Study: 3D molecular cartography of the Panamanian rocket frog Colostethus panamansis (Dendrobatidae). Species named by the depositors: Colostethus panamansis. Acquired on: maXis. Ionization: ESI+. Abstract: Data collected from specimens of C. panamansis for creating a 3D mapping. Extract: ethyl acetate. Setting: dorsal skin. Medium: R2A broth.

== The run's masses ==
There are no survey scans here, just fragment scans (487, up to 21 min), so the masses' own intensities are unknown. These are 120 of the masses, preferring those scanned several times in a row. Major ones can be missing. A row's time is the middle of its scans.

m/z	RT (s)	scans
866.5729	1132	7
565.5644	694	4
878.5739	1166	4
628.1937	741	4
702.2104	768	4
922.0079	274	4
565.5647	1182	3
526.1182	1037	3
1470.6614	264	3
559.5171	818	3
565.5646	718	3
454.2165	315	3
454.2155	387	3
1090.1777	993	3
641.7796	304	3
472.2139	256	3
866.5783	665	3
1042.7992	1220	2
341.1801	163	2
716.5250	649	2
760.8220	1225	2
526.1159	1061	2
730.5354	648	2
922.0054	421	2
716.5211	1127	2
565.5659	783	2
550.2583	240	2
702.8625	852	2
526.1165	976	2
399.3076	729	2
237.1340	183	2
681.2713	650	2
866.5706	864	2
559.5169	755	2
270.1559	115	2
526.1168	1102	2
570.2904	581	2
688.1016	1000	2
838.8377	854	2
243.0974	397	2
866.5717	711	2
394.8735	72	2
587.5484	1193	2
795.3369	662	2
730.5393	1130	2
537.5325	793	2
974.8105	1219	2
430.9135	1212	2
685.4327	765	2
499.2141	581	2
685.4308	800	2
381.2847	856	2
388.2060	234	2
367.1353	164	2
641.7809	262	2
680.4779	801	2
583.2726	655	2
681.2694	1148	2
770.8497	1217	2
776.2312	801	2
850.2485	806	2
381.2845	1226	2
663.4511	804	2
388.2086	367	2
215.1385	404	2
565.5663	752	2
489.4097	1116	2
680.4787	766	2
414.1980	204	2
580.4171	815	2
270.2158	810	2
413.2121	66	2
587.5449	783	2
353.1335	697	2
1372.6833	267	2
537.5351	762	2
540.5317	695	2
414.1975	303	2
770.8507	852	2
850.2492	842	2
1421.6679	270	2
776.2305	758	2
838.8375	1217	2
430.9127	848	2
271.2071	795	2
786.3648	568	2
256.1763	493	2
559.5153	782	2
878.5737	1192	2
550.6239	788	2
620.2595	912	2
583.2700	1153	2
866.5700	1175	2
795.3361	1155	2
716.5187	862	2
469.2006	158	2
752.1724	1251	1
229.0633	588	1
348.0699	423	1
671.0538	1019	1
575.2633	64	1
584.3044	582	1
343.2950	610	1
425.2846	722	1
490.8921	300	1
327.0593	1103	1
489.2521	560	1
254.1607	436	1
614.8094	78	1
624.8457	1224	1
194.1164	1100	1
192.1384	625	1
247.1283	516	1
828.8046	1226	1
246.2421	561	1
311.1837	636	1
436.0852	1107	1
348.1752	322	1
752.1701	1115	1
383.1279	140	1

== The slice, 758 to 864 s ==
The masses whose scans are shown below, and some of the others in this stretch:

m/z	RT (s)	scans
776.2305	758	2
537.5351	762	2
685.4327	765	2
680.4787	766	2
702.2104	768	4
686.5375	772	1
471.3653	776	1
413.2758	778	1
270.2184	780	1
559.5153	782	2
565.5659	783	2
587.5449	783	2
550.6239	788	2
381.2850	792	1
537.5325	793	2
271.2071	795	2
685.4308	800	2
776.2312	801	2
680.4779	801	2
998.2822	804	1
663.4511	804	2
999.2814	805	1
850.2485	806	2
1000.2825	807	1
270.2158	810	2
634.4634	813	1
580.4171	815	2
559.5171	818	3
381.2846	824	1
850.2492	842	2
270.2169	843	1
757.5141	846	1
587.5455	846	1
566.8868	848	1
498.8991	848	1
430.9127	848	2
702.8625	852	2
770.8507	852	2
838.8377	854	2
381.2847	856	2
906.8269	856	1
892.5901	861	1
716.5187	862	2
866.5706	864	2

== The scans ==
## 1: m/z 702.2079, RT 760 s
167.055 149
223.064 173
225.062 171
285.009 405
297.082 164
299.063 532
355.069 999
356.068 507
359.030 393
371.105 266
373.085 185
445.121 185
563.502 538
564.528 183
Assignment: Likely siloxane background ion. This scan alone may not settle the call.

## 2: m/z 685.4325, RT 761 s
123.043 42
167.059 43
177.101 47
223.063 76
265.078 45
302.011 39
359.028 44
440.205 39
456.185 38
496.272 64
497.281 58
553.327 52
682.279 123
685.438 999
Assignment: Best ion formula, uncertain: C42H63NaO4P+. This ion alone may not settle the call.

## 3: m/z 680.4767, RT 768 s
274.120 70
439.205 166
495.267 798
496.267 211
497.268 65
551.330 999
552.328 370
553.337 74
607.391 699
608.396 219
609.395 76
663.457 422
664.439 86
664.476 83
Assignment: Best ion formula, uncertain: C42H67NO4P+. Likely class: Organic phosphoric acids and derivatives.
Fragment ions: 439.205: C26H32O4P+; 495.267: C30H40O4P+; 551.330: C34H48O4P+; 552.328: C33H47NO4P+; 607.391: C38H56O4P+ (C4H11N lost); 663.457: C42H64O4P+ (NH3 lost)

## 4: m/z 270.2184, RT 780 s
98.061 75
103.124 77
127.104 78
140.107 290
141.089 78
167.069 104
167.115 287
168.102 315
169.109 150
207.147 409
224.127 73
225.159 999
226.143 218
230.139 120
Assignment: Best ion formula, uncertain: C14H28N3O2+.
Fragment ions: 98.061: C5H8NO+; 103.124: C5H15N2+; 140.107: C8H14NO+; 168.102: C9H14NO2+; 207.147: C12H19N2O+; 225.159: C12H21N2O2+ (C2H7N lost)

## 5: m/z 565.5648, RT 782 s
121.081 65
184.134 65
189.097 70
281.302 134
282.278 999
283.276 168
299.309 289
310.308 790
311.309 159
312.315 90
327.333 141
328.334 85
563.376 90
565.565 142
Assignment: [M+H]+ of C36H72N2O2; a weak lead is N-[2-(hexadecanoylamino)ethyl]octadecanamide, CCCCCCCCCCCCCCCCCC(=O)NCCNC(=O)CCCCCCCCCCCCCCC or something close to it. This scan alone may not settle the call.
Fragment ions: 184.134: C10H18NO2+; 282.278: C18H36NO+; 283.276: C17H35N2O+; 299.309: C18H39N2O+; 310.308: C20H40NO+; 327.333: C20H43N2O+; 565.565: precursor

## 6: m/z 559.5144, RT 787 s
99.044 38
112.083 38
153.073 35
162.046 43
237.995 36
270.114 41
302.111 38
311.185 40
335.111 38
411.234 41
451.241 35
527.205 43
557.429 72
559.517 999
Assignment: Best ion formula, uncertain: C34H68N2NaO2+. This ion alone may not settle the call.

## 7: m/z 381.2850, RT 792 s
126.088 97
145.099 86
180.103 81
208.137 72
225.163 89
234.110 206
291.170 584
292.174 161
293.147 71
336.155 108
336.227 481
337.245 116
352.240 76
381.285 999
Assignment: Best ion formula, uncertain: C20H37N4O3+. This scan alone may not settle the call.

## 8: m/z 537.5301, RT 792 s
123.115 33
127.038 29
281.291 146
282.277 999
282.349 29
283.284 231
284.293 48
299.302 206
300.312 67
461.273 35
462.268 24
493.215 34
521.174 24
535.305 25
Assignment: [M+H]+ of C34H68N2O2; a weak lead is N-[2-(hexadecanoylamino)ethyl]hexadecanamide, CCCCCCCCCCCCCCCC(=O)NCCNC(=O)CCCCCCCCCCCCCCC or something close to it.
Chance of each structure for C34H68N2O2 [M+H]+: 50% N-[2-(hexadecanoylamino)ethyl]hexadecanamide, CCCCCCCCCCCCCCCC(=O)NCCNC(=O)CCCCCCCCCCCCCCC; 50% not listed
Fragment ions: 282.277: C18H36NO+; 284.293: C18H38NO+; 299.302: C18H39N2O+

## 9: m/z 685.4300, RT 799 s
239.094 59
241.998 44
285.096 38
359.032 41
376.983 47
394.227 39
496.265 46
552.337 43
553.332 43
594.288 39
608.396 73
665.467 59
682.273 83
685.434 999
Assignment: Best ion formula, uncertain: C42H63NaO4P+. This ion alone may not settle the call.

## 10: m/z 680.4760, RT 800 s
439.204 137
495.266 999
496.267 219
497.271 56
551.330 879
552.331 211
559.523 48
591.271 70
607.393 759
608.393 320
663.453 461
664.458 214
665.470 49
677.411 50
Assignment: Best ion formula, uncertain: C42H67NO4P+. Likely class: Organic phosphoric acids and derivatives.
Fragment ions: 439.204: C26H32O4P+; 495.266: C30H40O4P+; 551.330: C34H48O4P+; 559.523: C41H67+; 607.393: C38H56O4P+ (C4H11N lost); 663.453: C42H64O4P+ (NH3 lost)

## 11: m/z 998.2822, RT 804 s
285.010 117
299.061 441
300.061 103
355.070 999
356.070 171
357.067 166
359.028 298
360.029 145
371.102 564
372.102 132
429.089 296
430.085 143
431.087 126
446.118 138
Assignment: Likely siloxane background ion.

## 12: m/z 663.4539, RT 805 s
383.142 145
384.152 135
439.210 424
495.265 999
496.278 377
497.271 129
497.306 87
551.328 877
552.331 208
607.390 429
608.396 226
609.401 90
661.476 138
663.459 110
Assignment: C42H63O4P, [M+H]+: Tris(2,4-di-tert-butylphenyl)phosphate or an isomer (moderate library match). CC(C)(C)c1ccc(OP(=O)(Oc2ccc(C(C)(C)C)cc2C(C)(C)C)Oc2ccc(C(C)(C)C)cc2C(C)(C)C)c(C(C)(C)C)c1. Belongs to Organic acids and derivatives > Organic phosphoric acids and derivatives.
Fragment ions: 383.142: C22H24O4P+; 495.265: C30H40O4P+; 551.328: C34H48O4P+; 607.390: C38H56O4P+ (C4H8 lost); 663.459: precursor

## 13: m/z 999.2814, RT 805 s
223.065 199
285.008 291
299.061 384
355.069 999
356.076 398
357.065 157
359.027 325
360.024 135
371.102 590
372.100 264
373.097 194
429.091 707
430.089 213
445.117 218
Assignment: Likely siloxane background ion.

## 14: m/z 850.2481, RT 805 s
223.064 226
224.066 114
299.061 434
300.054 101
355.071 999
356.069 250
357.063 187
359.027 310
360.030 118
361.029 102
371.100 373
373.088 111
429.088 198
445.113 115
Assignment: Likely siloxane background ion.

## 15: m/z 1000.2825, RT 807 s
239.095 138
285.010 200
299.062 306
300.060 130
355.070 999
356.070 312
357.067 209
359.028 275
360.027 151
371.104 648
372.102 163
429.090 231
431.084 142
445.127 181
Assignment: Likely siloxane background ion.

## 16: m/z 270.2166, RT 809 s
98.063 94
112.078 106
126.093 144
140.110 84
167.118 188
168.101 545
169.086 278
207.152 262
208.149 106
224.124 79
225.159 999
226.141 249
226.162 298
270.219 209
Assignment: Best ion formula, uncertain: C14H28N3O2+.
Fragment ions: 126.093: C7H12NO+; 167.118: C9H15N2O+; 168.101: C9H14NO2+; 225.159: C12H21N2O2+ (C2H7N lost); 270.219: precursor

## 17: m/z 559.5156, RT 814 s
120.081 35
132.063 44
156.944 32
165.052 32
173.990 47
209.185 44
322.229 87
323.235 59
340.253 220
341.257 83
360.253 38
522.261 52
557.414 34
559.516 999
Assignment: The ion is C34H68N2NaO2+. This ion alone may not settle the call.

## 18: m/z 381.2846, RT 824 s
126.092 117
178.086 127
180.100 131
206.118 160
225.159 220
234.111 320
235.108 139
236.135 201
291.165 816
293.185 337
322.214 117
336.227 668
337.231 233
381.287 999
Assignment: Best ion formula, uncertain: C20H37N4O3+. This scan alone may not settle the call.

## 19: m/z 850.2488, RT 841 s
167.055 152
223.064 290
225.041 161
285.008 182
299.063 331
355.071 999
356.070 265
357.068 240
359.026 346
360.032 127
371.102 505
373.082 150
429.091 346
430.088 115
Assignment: Likely siloxane background ion.

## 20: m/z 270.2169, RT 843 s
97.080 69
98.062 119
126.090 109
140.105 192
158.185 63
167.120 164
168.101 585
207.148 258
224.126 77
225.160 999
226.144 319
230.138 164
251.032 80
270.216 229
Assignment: Best ion formula, uncertain: C14H28N3O2+.
Fragment ions: 98.062: C5H8NO+; 126.090: C7H12NO+; 167.120: C9H15N2O+; 168.101: C9H14NO2+; 207.148: C12H19N2O+; 225.160: C12H21N2O2+ (C2H7N lost); 270.216: precursor

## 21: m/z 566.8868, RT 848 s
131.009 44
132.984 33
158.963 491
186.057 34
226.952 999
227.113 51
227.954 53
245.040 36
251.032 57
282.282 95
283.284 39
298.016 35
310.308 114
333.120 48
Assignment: Likely salt cluster ion. This scan alone may not settle the call.

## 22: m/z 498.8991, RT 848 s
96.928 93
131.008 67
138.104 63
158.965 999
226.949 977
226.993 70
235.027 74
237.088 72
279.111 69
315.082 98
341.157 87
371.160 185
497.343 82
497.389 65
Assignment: Likely salt cluster ion. This scan alone may not settle the call.

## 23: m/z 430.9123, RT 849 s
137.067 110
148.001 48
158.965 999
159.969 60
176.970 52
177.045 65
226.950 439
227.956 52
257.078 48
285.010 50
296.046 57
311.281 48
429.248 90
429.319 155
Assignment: Likely salt cluster ion. This scan alone may not settle the call.

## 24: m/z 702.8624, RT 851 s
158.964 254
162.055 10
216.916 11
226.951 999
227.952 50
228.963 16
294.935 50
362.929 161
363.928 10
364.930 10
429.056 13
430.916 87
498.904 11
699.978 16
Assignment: Likely salt cluster ion. This scan alone may not settle the call.

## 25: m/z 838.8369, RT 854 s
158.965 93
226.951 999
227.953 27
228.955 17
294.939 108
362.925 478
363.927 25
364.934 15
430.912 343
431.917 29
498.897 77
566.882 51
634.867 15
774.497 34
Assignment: Likely salt cluster ion.

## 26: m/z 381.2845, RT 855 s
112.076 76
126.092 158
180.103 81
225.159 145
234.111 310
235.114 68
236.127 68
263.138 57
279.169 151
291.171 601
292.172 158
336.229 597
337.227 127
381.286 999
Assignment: Likely formula C20H36N4O3 ([M+H]+, ion C20H37N4O3+).
Fragment ions: 112.076: C6H10NO+; 126.092: C7H12NO+; 180.103: C10H14NO2+; 225.159: C12H21N2O2+; 236.127: C13H18NO3+; 279.169: C15H23N2O3+; 336.229: C18H30N3O3+ (C2H7N lost); 337.227: C17H29N4O3+ (C3H8 lost); 381.286: precursor

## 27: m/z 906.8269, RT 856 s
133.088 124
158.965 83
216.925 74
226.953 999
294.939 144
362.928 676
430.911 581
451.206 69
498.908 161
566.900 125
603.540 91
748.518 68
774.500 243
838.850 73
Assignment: Likely salt cluster ion. This scan alone may not settle the call.

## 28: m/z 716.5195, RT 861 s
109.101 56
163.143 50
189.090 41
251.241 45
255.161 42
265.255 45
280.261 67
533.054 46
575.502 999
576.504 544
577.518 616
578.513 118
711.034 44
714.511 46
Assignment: Level 3: PE 34:2 | C39H74NO8P | [M+H]+.
Fragment ions: 109.101: C8H13+; 189.090: C12H13O2+; 255.161: C14H23O4+; 265.255: C18H33O+; 280.261: C18H34NO+; 575.502: C37H67O4+; 577.518: C37H69O4+; 578.513: C36H68NO4+

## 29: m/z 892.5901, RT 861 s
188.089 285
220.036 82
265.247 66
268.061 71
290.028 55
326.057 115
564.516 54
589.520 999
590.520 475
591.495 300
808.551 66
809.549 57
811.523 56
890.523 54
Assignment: Tentatively the lipid PI 37:3 (C46H83O13P, [M+NH4]+).
Fragment ions: 220.036: C7H11NO5P+; 268.061: C15H10NO4+; 564.516: C32H71NO4P+; 589.520: C38H69O4+

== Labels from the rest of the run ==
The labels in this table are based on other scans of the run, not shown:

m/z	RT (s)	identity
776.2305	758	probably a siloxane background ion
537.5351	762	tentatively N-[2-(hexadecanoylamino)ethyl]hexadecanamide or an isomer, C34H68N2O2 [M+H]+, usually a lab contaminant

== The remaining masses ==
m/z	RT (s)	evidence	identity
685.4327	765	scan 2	tentatively C42H63NaO4P+
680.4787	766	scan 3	tentatively C42H67NO4P+
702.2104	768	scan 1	probably a siloxane background ion
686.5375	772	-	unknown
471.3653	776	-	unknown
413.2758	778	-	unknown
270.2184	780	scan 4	tentatively C14H28N3O2+
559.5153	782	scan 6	tentatively C34H68N2NaO2+
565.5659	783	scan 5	tentatively N-[2-(hexadecanoylamino)ethyl]octadecanamide or an isomer, C36H72N2O2 [M+H]+, usually a lab contaminant
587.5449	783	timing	probably [M+Na]+ of the molecule that gives 565.5659 (tentatively N-[2-(hexadecanoylamino)ethyl]octadecanamide or an isomer), usually a lab contaminant
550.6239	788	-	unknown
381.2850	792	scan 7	tentatively C20H37N4O3+
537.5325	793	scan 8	tentatively N-[2-(hexadecanoylamino)ethyl]hexadecanamide or an isomer, C34H68N2O2 [M+H]+, usually a lab contaminant
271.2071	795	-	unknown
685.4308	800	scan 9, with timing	probably [M+Na]+ of the molecule that gives 663.4511 (tentatively Tris(2,4-di-tert-butylphenyl)phosphate or an isomer), usually a lab contaminant
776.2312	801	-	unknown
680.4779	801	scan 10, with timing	probably [M+NH4]+ of the molecule that gives 663.4511 (tentatively Tris(2,4-di-tert-butylphenyl)phosphate or an isomer), usually a lab contaminant
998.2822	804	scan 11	probably a siloxane background ion
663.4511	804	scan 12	tentatively Tris(2,4-di-tert-butylphenyl)phosphate or an isomer, C42H63O4P [M+H]+, usually a lab contaminant
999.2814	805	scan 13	probably a siloxane background ion
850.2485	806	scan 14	probably a siloxane background ion
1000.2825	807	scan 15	probably a siloxane background ion
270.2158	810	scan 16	tentatively C14H28N3O2+
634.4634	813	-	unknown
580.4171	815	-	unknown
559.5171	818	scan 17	probably C34H68N2NaO2+
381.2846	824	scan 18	tentatively C20H37N4O3+
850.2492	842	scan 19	probably a siloxane background ion
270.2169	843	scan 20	tentatively C14H28N3O2+
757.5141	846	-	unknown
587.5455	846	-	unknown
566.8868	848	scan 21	probably a salt cluster ion
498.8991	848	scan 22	probably a salt cluster ion
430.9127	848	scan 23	probably a salt cluster ion
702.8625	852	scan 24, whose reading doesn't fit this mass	unknown
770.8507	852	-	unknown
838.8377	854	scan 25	probably a salt cluster ion
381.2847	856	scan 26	probably C20H36N4O3 [M+H]+
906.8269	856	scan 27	probably a salt cluster ion
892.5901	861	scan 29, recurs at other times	tentatively PI 37:3, C46H83O13P [M+NH4]+ (perhaps background, or a peak's tail)
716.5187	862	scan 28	PE 34:2, C39H74NO8P [M+H]+
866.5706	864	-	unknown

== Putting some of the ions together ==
- At 783 s, 2 masses probably come from one molecule, tentatively N-[2-(hexadecanoylamino)ethyl]octadecanamide or an isomer (C36H72N2O2), usually a lab contaminant: 565.5659 [M+H]+ and 587.5449 [M+Na]+.
- At 804 s, 3 masses probably come from one molecule, tentatively Tris(2,4-di-tert-butylphenyl)phosphate or an isomer (C42H63O4P), usually a lab contaminant: 663.4511 [M+H]+, 685.4308 [M+Na]+ and 680.4779 [M+NH4]+.